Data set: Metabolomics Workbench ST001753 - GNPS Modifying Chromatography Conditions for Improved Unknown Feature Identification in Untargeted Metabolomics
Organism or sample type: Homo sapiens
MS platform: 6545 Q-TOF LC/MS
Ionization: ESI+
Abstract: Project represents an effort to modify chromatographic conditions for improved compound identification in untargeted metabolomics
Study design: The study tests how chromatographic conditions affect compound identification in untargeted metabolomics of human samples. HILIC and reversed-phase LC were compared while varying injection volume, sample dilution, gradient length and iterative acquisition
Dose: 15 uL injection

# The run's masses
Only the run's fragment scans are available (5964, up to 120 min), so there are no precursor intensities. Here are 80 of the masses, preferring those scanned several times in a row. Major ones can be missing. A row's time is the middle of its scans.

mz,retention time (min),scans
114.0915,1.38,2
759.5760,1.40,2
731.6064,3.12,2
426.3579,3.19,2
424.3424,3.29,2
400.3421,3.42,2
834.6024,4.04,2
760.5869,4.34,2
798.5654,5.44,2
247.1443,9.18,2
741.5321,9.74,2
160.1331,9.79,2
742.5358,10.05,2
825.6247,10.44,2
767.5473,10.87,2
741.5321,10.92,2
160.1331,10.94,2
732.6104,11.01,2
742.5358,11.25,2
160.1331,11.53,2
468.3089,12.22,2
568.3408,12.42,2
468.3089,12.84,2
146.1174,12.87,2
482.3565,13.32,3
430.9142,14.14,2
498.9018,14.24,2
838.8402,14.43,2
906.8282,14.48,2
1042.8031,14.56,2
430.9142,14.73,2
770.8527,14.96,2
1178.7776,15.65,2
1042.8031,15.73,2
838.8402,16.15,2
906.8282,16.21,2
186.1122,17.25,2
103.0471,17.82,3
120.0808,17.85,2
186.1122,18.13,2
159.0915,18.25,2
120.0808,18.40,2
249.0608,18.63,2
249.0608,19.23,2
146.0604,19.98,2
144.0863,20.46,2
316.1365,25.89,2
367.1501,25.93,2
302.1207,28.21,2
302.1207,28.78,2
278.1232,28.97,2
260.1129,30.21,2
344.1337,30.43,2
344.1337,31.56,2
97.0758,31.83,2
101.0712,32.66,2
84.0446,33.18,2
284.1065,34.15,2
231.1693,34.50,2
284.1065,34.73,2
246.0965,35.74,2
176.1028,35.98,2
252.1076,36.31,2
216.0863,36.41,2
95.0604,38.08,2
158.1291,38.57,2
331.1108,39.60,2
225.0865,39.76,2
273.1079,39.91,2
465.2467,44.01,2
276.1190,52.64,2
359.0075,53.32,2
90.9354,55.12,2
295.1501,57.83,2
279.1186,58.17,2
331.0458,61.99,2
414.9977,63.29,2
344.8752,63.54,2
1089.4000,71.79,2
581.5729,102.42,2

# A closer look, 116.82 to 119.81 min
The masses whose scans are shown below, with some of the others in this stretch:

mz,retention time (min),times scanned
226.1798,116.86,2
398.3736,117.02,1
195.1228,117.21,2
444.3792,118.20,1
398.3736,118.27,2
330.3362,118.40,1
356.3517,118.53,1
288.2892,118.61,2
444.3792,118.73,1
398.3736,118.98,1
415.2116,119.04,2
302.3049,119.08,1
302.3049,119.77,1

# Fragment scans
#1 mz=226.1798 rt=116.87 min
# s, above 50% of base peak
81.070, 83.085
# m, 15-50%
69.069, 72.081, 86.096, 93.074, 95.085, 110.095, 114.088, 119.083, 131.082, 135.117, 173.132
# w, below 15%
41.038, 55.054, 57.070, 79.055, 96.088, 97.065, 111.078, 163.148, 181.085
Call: Precursor loses C3H9NO2 to 135.117. Assigned ions: 83.085 C6H11+, 81.070 C6H9+, 72.081 C4H10N+. Ion formula probably C13H24NO2+.

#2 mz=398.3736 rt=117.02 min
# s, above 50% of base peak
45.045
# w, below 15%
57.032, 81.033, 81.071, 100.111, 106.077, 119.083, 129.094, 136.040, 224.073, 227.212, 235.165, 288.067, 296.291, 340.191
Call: Formula candidates: C23H48N3O2+, score 0.12.

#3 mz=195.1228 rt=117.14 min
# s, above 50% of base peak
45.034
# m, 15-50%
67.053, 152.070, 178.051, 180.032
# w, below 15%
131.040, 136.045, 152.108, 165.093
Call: Likely formula C8H18O5 ([M+H]+, ion C8H19O5+).

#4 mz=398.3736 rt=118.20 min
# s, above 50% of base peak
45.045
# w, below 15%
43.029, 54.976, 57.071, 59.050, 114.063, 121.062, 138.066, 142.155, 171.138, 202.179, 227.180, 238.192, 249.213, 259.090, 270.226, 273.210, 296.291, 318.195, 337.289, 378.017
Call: Small ions: 138.066 C6H8N3O+, 57.071 C4H9+. Formula candidates: C23H48N3O2+, score 0.22.

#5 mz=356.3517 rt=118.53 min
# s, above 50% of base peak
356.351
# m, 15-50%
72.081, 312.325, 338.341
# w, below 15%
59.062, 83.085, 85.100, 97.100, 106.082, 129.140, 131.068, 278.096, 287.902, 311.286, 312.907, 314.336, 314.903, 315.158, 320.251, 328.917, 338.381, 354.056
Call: Precursor loses H2O to 338.341. Assigned ions: 338.341 C22H44NO+, 312.325 C20H42NO+, 83.085 C6H11+, 72.081 C4H10N+. The ion is C22H46NO2+.

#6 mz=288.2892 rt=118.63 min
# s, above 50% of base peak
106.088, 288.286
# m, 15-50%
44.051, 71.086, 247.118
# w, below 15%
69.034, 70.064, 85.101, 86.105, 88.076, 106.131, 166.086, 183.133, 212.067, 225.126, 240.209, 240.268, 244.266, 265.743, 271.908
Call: Small ions: 88.076 C4H10NO+, 85.101 C6H13+, 71.086 C5H11+, 70.064 C4H8N+.

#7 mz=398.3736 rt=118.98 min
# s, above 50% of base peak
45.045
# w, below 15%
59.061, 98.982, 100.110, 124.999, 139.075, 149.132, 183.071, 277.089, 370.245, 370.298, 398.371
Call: Small ions: 59.061 C2H7N2+. Formula candidates: C23H48N3O2+, score 0.37.

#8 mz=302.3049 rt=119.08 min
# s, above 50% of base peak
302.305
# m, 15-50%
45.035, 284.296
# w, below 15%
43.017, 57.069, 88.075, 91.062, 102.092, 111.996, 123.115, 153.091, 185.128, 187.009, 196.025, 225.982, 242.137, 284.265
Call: Ion formula probably C18H40NO2+.

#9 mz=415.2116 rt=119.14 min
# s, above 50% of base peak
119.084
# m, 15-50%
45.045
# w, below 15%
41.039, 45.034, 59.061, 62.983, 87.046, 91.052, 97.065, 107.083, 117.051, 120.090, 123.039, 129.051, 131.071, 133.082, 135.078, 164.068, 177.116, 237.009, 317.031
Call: Assigned ions: 131.071 C6H11O3+, 41.039 C3H5+. Likely formula C24H30O6 ([M+H]+, ion C24H31O6+).

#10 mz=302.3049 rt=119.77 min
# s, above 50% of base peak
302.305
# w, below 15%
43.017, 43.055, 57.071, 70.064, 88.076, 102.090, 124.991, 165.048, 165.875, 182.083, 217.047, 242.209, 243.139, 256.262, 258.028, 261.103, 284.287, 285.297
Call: Precursor loses C2H6O to 256.262. Assigned ions: 256.262 C16H34NO+, 88.076 C4H10NO+, 43.017 C2H3O+. Ion formula probably C18H40NO2+.

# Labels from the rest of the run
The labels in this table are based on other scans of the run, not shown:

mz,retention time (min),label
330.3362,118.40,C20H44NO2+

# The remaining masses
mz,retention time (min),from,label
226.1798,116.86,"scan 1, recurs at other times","tentatively C13H24NO2+ (perhaps background, or a peak's tail)"
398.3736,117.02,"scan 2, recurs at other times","unlabelled (perhaps background, or a peak's tail)"
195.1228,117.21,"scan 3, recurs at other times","probably C8H18O5 [M+H]+ (perhaps background, or a peak's tail)"
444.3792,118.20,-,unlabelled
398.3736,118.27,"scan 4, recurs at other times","unlabelled (perhaps background, or a peak's tail)"
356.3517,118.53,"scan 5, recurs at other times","probably C22H46NO2+ (perhaps background, or a peak's tail)"
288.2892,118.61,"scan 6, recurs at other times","unlabelled (perhaps background, or a peak's tail)"
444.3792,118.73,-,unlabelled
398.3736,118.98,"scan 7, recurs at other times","unlabelled (perhaps background, or a peak's tail)"
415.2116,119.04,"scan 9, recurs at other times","probably C24H30O6 [M+H]+ (perhaps background, or a peak's tail)"
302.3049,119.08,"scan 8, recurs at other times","tentatively C18H40NO2+ (perhaps background, or a peak's tail)"
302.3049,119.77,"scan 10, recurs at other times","tentatively C18H40NO2+ (perhaps background, or a peak's tail)"